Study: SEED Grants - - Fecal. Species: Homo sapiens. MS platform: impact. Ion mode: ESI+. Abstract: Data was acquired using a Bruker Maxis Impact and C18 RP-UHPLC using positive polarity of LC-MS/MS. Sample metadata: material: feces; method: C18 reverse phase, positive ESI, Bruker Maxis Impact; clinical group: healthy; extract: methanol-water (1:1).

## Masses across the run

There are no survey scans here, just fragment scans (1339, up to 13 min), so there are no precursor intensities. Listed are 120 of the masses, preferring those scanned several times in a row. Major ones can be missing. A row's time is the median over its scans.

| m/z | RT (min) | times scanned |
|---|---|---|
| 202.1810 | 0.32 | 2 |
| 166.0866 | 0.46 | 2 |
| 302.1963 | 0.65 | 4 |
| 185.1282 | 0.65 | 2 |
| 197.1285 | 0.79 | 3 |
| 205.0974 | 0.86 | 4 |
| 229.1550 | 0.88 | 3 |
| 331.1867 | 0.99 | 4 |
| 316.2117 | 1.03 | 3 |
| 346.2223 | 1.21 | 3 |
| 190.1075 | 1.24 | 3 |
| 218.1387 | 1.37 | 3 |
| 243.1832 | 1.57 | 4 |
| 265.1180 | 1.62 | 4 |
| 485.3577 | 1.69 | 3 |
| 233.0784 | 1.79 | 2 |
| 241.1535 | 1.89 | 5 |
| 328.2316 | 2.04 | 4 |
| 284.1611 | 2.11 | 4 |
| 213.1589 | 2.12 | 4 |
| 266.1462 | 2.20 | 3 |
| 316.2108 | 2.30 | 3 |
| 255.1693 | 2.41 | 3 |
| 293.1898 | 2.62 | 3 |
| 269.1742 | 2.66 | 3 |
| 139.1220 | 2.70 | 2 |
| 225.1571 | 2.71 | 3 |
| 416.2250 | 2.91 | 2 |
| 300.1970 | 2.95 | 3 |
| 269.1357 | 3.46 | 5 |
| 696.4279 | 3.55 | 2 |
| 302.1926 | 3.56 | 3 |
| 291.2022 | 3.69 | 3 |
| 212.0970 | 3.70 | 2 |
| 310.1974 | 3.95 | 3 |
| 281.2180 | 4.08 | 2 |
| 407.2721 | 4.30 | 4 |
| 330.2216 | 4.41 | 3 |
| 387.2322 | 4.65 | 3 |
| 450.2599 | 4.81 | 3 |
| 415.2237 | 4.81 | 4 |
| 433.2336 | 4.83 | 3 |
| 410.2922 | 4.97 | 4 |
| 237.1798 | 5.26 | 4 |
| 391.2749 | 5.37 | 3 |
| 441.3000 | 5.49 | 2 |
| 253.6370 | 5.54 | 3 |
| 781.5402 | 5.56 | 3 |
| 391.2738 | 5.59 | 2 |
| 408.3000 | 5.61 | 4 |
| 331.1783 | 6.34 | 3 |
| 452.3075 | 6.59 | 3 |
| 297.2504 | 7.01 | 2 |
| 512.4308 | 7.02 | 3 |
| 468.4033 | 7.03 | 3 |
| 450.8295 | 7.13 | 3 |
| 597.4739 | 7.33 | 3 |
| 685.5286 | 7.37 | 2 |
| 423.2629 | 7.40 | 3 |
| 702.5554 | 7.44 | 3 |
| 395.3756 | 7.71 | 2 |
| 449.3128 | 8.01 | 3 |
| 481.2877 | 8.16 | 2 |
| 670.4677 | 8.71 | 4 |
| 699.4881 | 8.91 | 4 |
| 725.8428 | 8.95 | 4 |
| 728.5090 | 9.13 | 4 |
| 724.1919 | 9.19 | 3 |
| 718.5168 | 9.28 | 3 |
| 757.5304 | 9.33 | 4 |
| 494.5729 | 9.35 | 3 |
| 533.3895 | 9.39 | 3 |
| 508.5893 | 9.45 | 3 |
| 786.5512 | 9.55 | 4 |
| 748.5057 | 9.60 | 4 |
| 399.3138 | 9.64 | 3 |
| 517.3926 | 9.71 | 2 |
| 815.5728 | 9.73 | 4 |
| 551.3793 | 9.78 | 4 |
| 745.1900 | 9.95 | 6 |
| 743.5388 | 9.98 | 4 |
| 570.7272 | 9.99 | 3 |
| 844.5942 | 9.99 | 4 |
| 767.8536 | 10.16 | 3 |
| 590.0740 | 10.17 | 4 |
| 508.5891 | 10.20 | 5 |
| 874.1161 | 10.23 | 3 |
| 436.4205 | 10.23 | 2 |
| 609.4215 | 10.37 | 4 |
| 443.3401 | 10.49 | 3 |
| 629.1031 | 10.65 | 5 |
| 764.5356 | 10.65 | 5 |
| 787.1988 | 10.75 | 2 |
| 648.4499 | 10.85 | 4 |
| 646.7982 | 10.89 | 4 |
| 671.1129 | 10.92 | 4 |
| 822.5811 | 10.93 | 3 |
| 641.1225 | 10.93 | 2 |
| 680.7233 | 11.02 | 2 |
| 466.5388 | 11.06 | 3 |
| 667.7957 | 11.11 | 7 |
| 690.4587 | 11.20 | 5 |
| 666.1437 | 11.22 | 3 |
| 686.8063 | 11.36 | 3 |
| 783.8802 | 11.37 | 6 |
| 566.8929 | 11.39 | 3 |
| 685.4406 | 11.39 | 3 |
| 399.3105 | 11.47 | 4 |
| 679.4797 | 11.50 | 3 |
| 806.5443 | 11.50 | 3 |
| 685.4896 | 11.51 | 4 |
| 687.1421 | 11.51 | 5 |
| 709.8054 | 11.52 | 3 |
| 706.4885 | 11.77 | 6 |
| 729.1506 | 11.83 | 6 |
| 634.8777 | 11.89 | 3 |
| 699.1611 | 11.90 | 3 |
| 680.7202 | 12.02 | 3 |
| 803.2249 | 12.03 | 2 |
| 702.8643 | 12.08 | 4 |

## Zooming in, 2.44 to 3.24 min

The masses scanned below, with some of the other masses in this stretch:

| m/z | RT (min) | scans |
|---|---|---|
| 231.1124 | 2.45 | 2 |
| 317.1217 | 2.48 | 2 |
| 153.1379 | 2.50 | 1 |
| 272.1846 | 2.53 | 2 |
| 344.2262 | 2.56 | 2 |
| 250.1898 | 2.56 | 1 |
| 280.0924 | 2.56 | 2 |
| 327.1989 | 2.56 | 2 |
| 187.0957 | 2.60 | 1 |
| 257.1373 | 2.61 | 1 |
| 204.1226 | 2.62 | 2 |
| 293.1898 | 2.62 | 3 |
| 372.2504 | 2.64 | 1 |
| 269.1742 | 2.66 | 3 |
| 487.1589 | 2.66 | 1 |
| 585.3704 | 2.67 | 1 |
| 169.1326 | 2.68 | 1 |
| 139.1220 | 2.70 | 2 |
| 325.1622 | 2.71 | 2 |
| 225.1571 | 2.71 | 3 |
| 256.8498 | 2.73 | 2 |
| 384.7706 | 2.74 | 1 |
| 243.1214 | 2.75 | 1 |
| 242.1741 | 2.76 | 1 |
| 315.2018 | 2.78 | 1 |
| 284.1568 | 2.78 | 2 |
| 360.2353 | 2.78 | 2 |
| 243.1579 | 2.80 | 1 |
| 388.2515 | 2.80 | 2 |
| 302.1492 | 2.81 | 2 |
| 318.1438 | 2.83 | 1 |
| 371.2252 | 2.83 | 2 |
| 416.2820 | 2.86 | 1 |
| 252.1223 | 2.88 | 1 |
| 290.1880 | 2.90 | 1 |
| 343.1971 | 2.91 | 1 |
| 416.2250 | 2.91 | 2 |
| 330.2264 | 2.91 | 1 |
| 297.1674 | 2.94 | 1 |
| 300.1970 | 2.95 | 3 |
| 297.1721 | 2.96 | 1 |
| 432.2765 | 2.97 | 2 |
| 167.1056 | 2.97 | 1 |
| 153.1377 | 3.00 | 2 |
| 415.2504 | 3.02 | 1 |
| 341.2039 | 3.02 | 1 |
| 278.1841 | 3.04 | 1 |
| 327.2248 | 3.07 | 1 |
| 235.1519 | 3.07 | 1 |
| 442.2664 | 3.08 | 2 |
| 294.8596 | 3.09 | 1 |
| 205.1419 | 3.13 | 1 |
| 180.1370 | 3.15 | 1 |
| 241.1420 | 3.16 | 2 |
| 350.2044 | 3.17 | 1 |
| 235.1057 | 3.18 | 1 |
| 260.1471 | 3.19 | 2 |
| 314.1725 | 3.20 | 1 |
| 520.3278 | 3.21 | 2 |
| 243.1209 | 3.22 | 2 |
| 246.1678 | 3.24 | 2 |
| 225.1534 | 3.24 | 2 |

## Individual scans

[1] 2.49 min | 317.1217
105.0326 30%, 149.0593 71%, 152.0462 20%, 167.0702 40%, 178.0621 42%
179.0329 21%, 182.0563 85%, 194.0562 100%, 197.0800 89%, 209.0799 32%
C14H21O8+; most likely C14H20O8 as [M+H]+. No structure assigned. A better scan would help confirm this.
Peak assignments: m/z 105.0326 C7H5O+ | m/z 149.0593 C9H9O2+ | m/z 167.0702 C9H11O3+ | m/z 197.0800 C10H13O4+ | m/z 209.0799 C11H13O4+

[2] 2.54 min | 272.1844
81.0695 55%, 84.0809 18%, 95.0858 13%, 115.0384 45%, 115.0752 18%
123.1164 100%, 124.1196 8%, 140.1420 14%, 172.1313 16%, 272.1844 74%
C14H26NO4+; most likely C14H25NO4 as [M+H]+. No structure assigned.
Peak assignments: m/z 81.0695 C6H9+ | m/z 84.0809 C5H10N+ | m/z 95.0858 C7H11+ | m/z 115.0384 C5H7O3+ | m/z 115.0752 C6H11O2+ | m/z 123.1164 C9H15+ | m/z 140.1420 C9H18N+ | m/z 172.1313 C9H18NO2+ | m/z 272.1844 C14H26NO4+ (precursor)
Candidates for C14H25NO4 [M+H]+, with the chance of each: CC1(C)CC(OC(=O)CCCC(=O)O)CC(C)(C)N1 0.39 | COC(=O)CCC(=O)OC1CC(C)(C)NC(C)(C)C1 0.24 | CC(CC(=O)OC1CC(C)(C)NC(C)(C)C1)C(=O)O 0.05 | none of these 0.32

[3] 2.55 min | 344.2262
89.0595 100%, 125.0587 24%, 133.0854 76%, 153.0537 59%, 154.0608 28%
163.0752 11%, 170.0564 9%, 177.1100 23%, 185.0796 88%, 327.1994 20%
[M+NH4]+ of C14H30O8, probably heptaethylene glycol, OCCOCCOCCOCCOCCOCCOCCO. Likely class: Organooxygen compounds.
Peak assignments: m/z 89.0595 C4H9O2+ (*CCOCCO) | m/z 125.0587 C7H9O2+ | m/z 133.0854 C6H13O3+ (*CCOCCOCCO) | m/z 153.0537 C8H9O3+ | m/z 163.0752 C10H11O2+ | m/z 177.1100 C8H17O4+ (*CCOCCOCCOCCO) | m/z 185.0796 C9H13O4+ | m/z 327.1994 C14H31O8+ (loss of NH3)
Candidates for C14H30O8 [M+NH4]+, with the chance of each: heptaethylene glycol, OCCOCCOCCOCCOCCOCCOCCO 0.85 | none of these 0.15

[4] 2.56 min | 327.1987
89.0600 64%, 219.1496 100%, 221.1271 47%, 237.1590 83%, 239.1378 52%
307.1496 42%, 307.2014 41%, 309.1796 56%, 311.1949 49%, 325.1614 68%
Appears at about the same time as scan 3, and together they fit one molecule, C14H30O8, as [M+NH4]+ there and [M+H]+ here. That would make the ion C14H31O8+.

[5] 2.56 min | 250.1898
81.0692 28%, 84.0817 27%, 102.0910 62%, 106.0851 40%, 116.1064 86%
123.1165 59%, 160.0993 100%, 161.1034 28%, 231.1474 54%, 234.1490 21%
By mass alone: 84.0817 C5H10N+. Commonly read as 84.0817 (lysine or pipecolate immonium), though other structures fit. No confident formula. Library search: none.

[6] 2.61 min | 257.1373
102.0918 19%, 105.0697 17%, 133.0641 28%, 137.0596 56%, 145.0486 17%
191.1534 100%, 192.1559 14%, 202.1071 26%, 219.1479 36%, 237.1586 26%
The ion is C13H21O5+. A better scan would help confirm this. Much of the strong signal is not assigned to this ion.

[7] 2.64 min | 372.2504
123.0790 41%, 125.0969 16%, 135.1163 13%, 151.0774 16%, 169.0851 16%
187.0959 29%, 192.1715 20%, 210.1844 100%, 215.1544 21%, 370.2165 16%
No confident formula. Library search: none.

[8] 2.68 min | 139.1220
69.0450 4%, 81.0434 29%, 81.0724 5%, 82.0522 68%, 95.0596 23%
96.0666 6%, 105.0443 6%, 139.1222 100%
C8H15N2+; most likely C8H14N2 as [M+H]+. No structure assigned.
Peak assignments: m/z 69.0450 C3H5N2+ (loss of C5H10) | m/z 81.0434 C4H5N2+ (loss of C4H10) | m/z 95.0596 C5H7N2+ (loss of C3H8) | m/z 139.1222 C8H15N2+ (precursor)

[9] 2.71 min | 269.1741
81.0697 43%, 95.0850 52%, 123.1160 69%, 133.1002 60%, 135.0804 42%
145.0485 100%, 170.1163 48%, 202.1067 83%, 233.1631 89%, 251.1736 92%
Precursor loses C6H10O4 to 123.1160. No confident formula. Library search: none.

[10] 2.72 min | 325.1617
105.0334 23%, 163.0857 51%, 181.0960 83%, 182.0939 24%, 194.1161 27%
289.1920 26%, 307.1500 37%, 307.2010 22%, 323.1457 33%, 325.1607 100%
The ion at 163.0857 would be the monomer if this is a proton-bound dimer. Precursor loses H2O to 307.1500. Tentative formulas, best first: C12H25N2O8+ 0.34. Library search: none.

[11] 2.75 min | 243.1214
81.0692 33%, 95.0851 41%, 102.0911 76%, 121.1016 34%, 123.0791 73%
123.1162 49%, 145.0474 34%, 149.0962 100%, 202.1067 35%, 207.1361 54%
Precursor loses C6H10O5 to 81.0692. By mass alone: 121.1016 C9H13+. No confident formula. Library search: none.

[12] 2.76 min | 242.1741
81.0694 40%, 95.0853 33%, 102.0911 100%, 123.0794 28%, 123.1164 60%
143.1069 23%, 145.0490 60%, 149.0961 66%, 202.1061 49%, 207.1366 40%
Precursor loses H2O + NH3 to 207.1366. Tentative formulas, best first: C13H24NO3+ 0.53. The first would be C13H23NO3 as [M+H]+. Under C13H24NO3+: assigned product ions: 207.1366 C13H19O2+, 149.0961 C10H13O+, 143.1069 C8H15O2+, 123.1164 C9H15+, 123.0794 C8H11O+, 102.0911 C5H12NO+, 95.0853 C7H11+, 81.0694 C6H9+. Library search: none.

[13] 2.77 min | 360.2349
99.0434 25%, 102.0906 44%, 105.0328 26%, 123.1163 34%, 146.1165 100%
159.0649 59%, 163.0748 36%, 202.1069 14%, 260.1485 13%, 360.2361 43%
Tentative formulas, best first: C18H34NO6+ 0.22. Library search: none.

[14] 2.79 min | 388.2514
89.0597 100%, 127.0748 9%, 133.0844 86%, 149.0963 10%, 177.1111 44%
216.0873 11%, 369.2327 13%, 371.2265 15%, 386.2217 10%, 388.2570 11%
[M+NH4]+ of C16H34O9, probably Octaethylene glycol, OCCOCCOCCOCCOCCOCCOCCOCCO. Likely class: Organooxygen compounds. A better scan would help confirm this.
Peak assignments: m/z 89.0597 C4H9O2+ (*CCOCCO) | m/z 127.0748 C7H11O2+ | m/z 133.0844 C6H13O3+ (*CCOCCOCCO) | m/z 149.0963 C10H13O+ | m/z 177.1111 C8H17O4+ (*CCOCCOCCOCCO) | m/z 371.2265 C16H35O9+ (loss of NH3) | m/z 388.2570 C16H38NO9+ (precursor)
Candidates for C16H34O9 [M+NH4]+, with the chance of each: Octaethylene glycol, OCCOCCOCCOCCOCCOCCOCCOCCO 0.80 | none of these 0.20

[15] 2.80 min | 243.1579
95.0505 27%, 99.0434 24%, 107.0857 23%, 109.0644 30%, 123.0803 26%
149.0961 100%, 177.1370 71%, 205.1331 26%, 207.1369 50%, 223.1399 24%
Precursor loses 2 H2O to 207.1369. By mass alone: 95.0505 C6H7O+. No confident formula. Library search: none.

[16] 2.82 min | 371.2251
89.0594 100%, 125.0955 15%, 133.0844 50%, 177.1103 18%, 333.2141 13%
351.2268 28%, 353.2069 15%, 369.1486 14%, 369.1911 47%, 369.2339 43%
Appears at about the same time as scan 14, and the two masses fit one molecule, C16H34O9, as [M+NH4]+ there and [M+H]+ here. [M+H]+ of C16H34O9; best candidate, uncertain: Octaethylene glycol, OCCOCCOCCOCCOCCOCCOCCOCCO. A better scan would help confirm this.
Peak assignments: m/z 89.0594 C4H9O2+ | m/z 125.0955 C8H13O+ | m/z 133.0844 C6H13O3+ | m/z 177.1103 C8H17O4+
Candidates for C16H34O9 [M+H]+, with the chance of each: Octaethylene glycol, OCCOCCOCCOCCOCCOCCOCCOCCO 0.63 | none of these 0.37

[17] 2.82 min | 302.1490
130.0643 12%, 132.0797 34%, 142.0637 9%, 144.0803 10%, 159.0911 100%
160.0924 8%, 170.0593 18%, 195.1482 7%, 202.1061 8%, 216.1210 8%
Likely trp-pro, NC(Cc1c[nH]c2ccccc12)C(=O)N1CCCC1C(=O)O or a close isomer (C16H19N3O3, [M+H]+). Likely class: Carboxylic acids and derivatives.
Peak assignments: m/z 130.0643 C9H8N+ | m/z 132.0797 C9H10N+ | m/z 142.0637 C10H8N+ | m/z 144.0803 C10H10N+ | m/z 159.0911 C10H11N2+ | m/z 170.0593 C11H8NO+

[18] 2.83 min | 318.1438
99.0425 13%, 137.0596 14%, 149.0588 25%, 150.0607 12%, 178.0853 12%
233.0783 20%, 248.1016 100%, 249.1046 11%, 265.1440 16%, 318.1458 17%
C16H20N3O4+; most likely C16H19N3O4 as [M+H]+. No structure assigned. A better scan would help confirm this.
Peak assignments: m/z 137.0596 C8H9O2+ | m/z 149.0588 C9H9O2+ | m/z 178.0853 C10H12NO2+ | m/z 233.0783 C13H13O4+ (loss of C3H7N3) | m/z 248.1016 C12H14N3O3+ (loss of C4H6O) | m/z 318.1458 C16H20N3O4+ (precursor)

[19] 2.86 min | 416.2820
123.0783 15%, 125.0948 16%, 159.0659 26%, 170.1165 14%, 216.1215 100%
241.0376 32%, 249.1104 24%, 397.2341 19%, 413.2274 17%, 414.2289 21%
Tentative composition C18H42NO9+. A better scan would help confirm this.
Peak assignments: m/z 123.0783 C8H11O+ | m/z 125.0948 C8H13O+ | m/z 159.0659 C7H11O4+ | m/z 170.1165 C9H16NO2+ | m/z 216.1215 C10H18NO4+

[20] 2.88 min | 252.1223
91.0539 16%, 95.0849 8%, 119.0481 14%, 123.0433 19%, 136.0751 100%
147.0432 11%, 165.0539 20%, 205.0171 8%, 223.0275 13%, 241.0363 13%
C13H17NO4, [M+H]+: Tyr-C4:0 or an isomer (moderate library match). CCCC(=O)NC(Cc1ccc(O)cc1)C(=O)O.
Peak assignments: m/z 91.0539 C7H7+ | m/z 119.0481 C8H7O+ | m/z 123.0433 C7H7O2+ | m/z 136.0751 C8H10NO+ | m/z 147.0432 C9H7O2+ | m/z 165.0539 C9H9O3+ (loss of C4H9NO)

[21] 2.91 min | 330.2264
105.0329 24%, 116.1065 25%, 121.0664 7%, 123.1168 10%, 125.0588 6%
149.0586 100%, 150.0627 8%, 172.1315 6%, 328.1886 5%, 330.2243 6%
Tentative composition C17H32NO5+. A better scan would help confirm this.
Peak assignments: m/z 105.0329 C7H5O+ | m/z 116.1065 C6H14NO+ | m/z 121.0664 C8H9O+ | m/z 123.1168 C9H15+ | m/z 125.0588 C7H9O2+ | m/z 149.0586 C9H9O2+ | m/z 172.1315 C9H18NO2+ | m/z 330.2243 C17H32NO5+ (precursor)

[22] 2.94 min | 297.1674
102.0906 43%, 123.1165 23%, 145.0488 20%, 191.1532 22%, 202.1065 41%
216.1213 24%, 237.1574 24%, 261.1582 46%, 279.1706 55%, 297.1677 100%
No confident formula. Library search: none.

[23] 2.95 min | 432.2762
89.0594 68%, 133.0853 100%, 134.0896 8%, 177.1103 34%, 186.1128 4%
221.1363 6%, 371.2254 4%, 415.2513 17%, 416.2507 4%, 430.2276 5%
[M+NH4]+ of C18H38O10, probably Nonaethylene glycol, OCCOCCOCCOCCOCCOCCOCCOCCOCCO. Likely class: Organooxygen compounds.
Peak assignments: m/z 89.0594 C4H9O2+ (*CCOCCO) | m/z 133.0853 C6H13O3+ (*CCOCCOCCO) | m/z 177.1103 C8H17O4+ (*CCOCCOCCOCCO) | m/z 221.1363 C10H21O5+ (*CCOCCOCCOCCOCCO) | m/z 371.2254 C16H35O9+ (*OCCOCCOCCOCCOCCOCCOCCOCCO) | m/z 415.2513 C18H39O10+ (loss of NH3) | m/z 416.2507 C17H38NO10+ (loss of CH4)
Candidates for C18H38O10 [M+NH4]+, with the chance of each: Nonaethylene glycol, OCCOCCOCCOCCOCCOCCOCCOCCOCCO 0.77 | none of these 0.23

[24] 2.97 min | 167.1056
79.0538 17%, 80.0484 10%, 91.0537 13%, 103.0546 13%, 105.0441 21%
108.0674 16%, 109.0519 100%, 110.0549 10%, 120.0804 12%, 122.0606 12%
No confident formula. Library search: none.

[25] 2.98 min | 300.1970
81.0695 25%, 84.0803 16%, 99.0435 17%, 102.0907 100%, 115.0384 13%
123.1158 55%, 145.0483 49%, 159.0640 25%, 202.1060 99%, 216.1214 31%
Reads as magnesium adduct ion (MgC12H31NO4Na+).

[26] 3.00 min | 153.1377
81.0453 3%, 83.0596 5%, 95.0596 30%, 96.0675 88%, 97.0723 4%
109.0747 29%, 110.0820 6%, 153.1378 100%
The ion is C9H17N2+. Likely class: Azoles.
Peak assignments: m/z 83.0596 C4H7N2+ (loss of C5H10) | m/z 95.0596 C5H7N2+ (loss of C4H10) | m/z 109.0747 C6H9N2+ (loss of C3H8) | m/z 153.1378 C9H17N2+ (precursor)

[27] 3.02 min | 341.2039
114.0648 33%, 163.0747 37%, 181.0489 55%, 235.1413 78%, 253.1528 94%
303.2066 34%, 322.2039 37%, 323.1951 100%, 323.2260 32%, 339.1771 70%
Tentative formulas, best first: C17H29N2O5+ 0.35. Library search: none.

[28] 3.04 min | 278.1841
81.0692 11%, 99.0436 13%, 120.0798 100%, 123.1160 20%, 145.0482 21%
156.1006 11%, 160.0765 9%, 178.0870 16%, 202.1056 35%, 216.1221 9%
Tentative composition C15H24N3O2+. Likely class: Carboxylic acids and derivatives.
Peak assignments: m/z 81.0692 C6H9+ | m/z 99.0436 C5H7O2+ | m/z 120.0798 C8H10N+ | m/z 123.1160 C9H15+ | m/z 156.1006 C8H14NO2+ | m/z 160.0765 C10H10NO+ | m/z 178.0870 C10H12NO2+

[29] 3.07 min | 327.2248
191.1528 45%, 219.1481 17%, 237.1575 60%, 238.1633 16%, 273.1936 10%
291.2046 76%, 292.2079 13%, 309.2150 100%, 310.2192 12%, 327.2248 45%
C17H31N2O4+; most likely C17H30N2O4 as [M+H]+. No structure assigned.
Peak assignments: m/z 191.1528 C12H19N2+ | m/z 237.1575 C13H21N2O2+ (loss of C4H10O2) | m/z 273.1936 C17H25N2O+ (loss of 3 H2O) | m/z 291.2046 C17H27N2O2+ (loss of 2 H2O) | m/z 309.2150 C17H29N2O3+ (loss of H2O) | m/z 327.2248 C17H31N2O4+ (precursor)

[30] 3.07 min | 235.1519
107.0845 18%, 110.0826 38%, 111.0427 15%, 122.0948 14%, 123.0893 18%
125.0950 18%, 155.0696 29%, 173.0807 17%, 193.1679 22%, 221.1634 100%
No confident formula. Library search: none.

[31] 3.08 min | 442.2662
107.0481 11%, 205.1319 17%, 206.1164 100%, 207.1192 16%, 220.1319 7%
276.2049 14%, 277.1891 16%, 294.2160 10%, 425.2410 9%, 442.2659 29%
C25H36N3O4+; most likely C25H35N3O4 as [M+H]+. No structure assigned. Likely class: Phenols.
Peak assignments: m/z 107.0481 C7H7O+ | m/z 205.1319 C12H17N2O+ | m/z 206.1164 C12H16NO2+ | m/z 220.1319 C13H18NO2+ | m/z 276.2049 C16H26N3O+ | m/z 277.1891 C16H25N2O2+ | m/z 294.2160 C16H28N3O2+ | m/z 425.2410 C25H33N2O4+ (loss of NH3) | m/z 442.2659 C25H36N3O4+ (precursor)
Candidates for C25H35N3O4 [M+H]+, with the chance of each: NCCCCN(CCCNC(=O)CCc1ccc(O)cc1)C(=O)CCc1ccc(O)cc1 (in silico) 0.11 | O=C(CCc1ccc(O)cc1)NCCCCNCCCNC(=O)CCc1ccc(O)cc1 (in silico) 0.05 | none of these 0.84

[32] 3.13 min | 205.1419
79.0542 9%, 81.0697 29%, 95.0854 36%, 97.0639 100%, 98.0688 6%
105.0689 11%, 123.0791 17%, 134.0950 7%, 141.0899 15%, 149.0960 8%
C10H21O4+; most likely C10H20O4 as [M+H]+. No structure assigned.
Peak assignments: m/z 79.0542 C6H7+ | m/z 81.0697 C6H9+ | m/z 95.0854 C7H11+ | m/z 97.0639 C6H9O+ | m/z 105.0689 C8H9+ | m/z 123.0791 C8H11O+ | m/z 141.0899 C8H13O2+

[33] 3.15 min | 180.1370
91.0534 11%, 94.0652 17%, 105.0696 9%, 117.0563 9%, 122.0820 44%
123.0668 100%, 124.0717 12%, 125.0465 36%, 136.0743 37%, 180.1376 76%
The ion is C11H18NO+.
Peak assignments: m/z 91.0534 C7H7+ (loss of C4H11NO) | m/z 94.0652 C6H8N+ (loss of C5H10O) | m/z 105.0696 C8H9+ (loss of C3H9NO) | m/z 136.0743 C8H10NO+ (loss of C3H8) | m/z 180.1376 C11H18NO+ (precursor)

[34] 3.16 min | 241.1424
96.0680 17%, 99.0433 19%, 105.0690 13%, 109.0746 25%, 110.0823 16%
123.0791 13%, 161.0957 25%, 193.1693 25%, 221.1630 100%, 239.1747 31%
No confident formula. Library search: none.

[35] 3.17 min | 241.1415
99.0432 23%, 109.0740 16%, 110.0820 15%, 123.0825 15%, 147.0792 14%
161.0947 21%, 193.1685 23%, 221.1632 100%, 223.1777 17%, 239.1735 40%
Tentative composition C13H21O4+. The call may need more than this one scan. Much of the strong signal is not assigned to this ion.

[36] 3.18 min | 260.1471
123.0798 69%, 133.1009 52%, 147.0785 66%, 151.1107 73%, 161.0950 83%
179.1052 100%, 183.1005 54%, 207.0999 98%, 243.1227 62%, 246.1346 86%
Tentative formulas, best first: C12H22NO5+ 0.60. Under C12H22NO5+: assigned product ions: 246.1346 C11H20NO5+, 243.1227 C12H19O5+, 207.0999 C12H15O3+, 183.1005 C10H15O3+, 179.1052 C11H15O2+, 161.0950 C11H13O+, 151.1107 C10H15O+, 147.0785 C10H11O+, 133.1009 C10H13+, 123.0798 C8H11O+. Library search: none.

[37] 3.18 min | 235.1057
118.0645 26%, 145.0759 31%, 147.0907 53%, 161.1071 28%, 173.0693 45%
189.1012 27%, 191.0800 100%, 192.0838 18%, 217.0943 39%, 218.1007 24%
[M+H]+ of C12H14N2O3; best candidate, uncertain: 4-(2-hydroxyethyl)-6,7-dimethyl-1H-quinoxaline-2,3-dione, Cc1cc2[nH]c(=O)c(=O)n(CCO)c2cc1C.
Peak assignments: m/z 118.0645 C8H8N+ | m/z 145.0759 C9H9N2+ (loss of C3H6O3) | m/z 147.0907 C9H11N2+ (loss of C3H4O3) | m/z 161.1071 C10H13N2+ (loss of C2H2O3) | m/z 173.0693 C10H9N2O+ (loss of C2H6O2) | m/z 189.1012 C11H13N2O+ (loss of CH2O2) | m/z 191.0800 C10H11N2O2+ (loss of C2H4O) | m/z 217.0943 C12H13N2O2+ (loss of H2O)
Candidates for C12H14N2O3 [M+H]+, with the chance of each: 4-(2-hydroxyethyl)-6,7-dimethyl-1H-quinoxaline-2,3-dione, Cc1cc2[nH]c(=O)c(=O)n(CCO)c2cc1C 0.53 | none of these 0.47

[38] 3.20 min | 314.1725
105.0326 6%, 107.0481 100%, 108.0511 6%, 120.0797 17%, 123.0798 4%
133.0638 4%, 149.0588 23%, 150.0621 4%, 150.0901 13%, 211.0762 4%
The ion is C19H24NO3+.
Peak assignments: m/z 105.0326 C7H5O+ | m/z 107.0481 C7H7O+ | m/z 120.0797 C8H10N+ | m/z 133.0638 C9H9O+ | m/z 149.0588 C9H9O2+ | m/z 150.0901 C9H12NO+

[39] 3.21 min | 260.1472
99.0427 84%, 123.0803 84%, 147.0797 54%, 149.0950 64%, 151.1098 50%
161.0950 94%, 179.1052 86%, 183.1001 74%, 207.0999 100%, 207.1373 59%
Tentative formulas, best first: C12H22NO5+ 0.62. Under C12H22NO5+: fragment formulas: 207.0999 C12H15O3+, 183.1001 C10H15O3+, 179.1052 C11H15O2+, 161.0950 C11H13O+, 151.1098 C10H15O+, 149.0950 C10H13O+, 147.0797 C10H11O+, 123.0803 C8H11O+, 99.0427 C5H7O2+. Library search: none.

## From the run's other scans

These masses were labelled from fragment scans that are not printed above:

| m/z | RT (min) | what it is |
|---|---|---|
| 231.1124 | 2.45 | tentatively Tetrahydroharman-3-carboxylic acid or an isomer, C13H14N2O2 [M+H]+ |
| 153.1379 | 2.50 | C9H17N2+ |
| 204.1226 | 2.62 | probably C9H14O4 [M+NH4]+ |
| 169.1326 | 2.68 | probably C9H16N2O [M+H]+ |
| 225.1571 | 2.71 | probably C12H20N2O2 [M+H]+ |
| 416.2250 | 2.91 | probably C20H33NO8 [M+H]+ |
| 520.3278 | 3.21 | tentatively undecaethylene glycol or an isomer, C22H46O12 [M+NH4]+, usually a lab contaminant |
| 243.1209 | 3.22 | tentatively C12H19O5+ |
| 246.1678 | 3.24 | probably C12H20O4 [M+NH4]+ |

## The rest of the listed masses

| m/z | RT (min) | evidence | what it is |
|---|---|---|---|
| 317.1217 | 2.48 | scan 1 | probably C14H20O8 [M+H]+ |
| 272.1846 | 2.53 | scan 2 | probably C14H25NO4 [M+H]+ |
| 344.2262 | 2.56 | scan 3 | likely heptaethylene glycol, C14H30O8 [M+NH4]+, usually a lab contaminant |
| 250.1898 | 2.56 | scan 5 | unlabelled |
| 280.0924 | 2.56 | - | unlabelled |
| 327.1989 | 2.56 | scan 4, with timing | probably [M+H]+ of the molecule that gives 344.2262 (likely heptaethylene glycol), usually a lab contaminant |
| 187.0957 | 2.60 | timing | probably [M+H]+ of the molecule that gives 204.1226 (C9H14O4) |
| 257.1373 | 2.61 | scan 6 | probably C13H21O5+ (the spectrum may be mixed) |
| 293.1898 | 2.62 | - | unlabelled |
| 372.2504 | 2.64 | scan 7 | unlabelled |
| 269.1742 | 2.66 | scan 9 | unlabelled |
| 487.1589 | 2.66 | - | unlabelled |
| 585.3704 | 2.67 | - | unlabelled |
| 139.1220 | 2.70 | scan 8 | probably C8H14N2 [M+H]+ |
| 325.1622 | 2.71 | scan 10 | unlabelled |
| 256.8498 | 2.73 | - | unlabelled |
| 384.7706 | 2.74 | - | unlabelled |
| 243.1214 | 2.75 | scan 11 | unlabelled |
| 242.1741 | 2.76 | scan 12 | unlabelled |
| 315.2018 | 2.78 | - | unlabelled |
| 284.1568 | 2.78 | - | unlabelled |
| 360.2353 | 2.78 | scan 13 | unlabelled |
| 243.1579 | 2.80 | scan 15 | unlabelled |
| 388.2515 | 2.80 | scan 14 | likely Octaethylene glycol, C16H34O9 [M+NH4]+, usually a lab contaminant |
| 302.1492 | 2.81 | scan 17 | likely trp-pro or an isomer, C16H19N3O3 [M+H]+ |
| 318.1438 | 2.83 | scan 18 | probably C16H19N3O4 [M+H]+ |
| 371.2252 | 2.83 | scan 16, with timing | probably [M+H]+ of the molecule that gives 388.2515 (likely Octaethylene glycol), usually a lab contaminant |
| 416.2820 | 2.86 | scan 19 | tentatively C18H42NO9+ |
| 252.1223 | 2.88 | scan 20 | tentatively Tyr-C4:0 or an isomer, C13H17NO4 [M+H]+ |
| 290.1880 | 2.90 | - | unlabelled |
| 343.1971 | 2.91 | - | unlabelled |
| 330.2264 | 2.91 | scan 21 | tentatively C17H32NO5+ |
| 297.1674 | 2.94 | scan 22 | unlabelled |
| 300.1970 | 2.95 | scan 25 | probably a magnesium adduct ion |
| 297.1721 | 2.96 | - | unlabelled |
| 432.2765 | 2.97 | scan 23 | likely Nonaethylene glycol, C18H38O10 [M+NH4]+, usually a lab contaminant |
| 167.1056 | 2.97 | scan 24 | unlabelled |
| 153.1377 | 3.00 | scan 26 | C9H17N2+ |
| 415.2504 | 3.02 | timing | probably [M+H]+ of the molecule that gives 432.2765 (likely Nonaethylene glycol), usually a lab contaminant |
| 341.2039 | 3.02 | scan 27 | unlabelled |
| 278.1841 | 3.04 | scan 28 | tentatively C15H24N3O2+ |
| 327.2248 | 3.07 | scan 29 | probably C17H30N2O4 [M+H]+ |
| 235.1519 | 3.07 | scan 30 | unlabelled |
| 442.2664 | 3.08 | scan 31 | probably C25H35N3O4 [M+H]+ |
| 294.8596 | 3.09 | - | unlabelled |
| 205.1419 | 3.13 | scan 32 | probably C10H20O4 [M+H]+ |
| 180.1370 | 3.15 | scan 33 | C11H18NO+ |
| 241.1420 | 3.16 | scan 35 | tentatively C13H21O4+ (the spectrum may be mixed) |
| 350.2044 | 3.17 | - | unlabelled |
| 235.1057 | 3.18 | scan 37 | tentatively 4-(2-hydroxyethyl)-6,7-dimethyl-1H-quinoxaline-2,3-dione, C12H14N2O3 [M+H]+ |
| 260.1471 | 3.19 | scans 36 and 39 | unlabelled |
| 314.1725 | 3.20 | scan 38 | C19H24NO3+ |
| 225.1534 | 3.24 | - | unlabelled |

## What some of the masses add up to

- At 2.56 min, 2 masses probably come from one molecule, likely heptaethylene glycol (C14H30O8), usually a lab contaminant: 344.2262 [M+NH4]+ and 327.1989 [M+H]+.
- At 2.62 min, 2 masses probably come from one molecule, C9H14O4: 204.1226 [M+NH4]+ and 187.0957 [M+H]+.
- At 2.80 min, 2 masses probably come from one molecule, likely Octaethylene glycol (C16H34O9), usually a lab contaminant: 388.2515 [M+NH4]+ and 371.2252 [M+H]+.
- At 2.97 min, 2 masses probably come from one molecule, likely Nonaethylene glycol (C18H38O10), usually a lab contaminant: 432.2765 [M+NH4]+ and 415.2504 [M+H]+.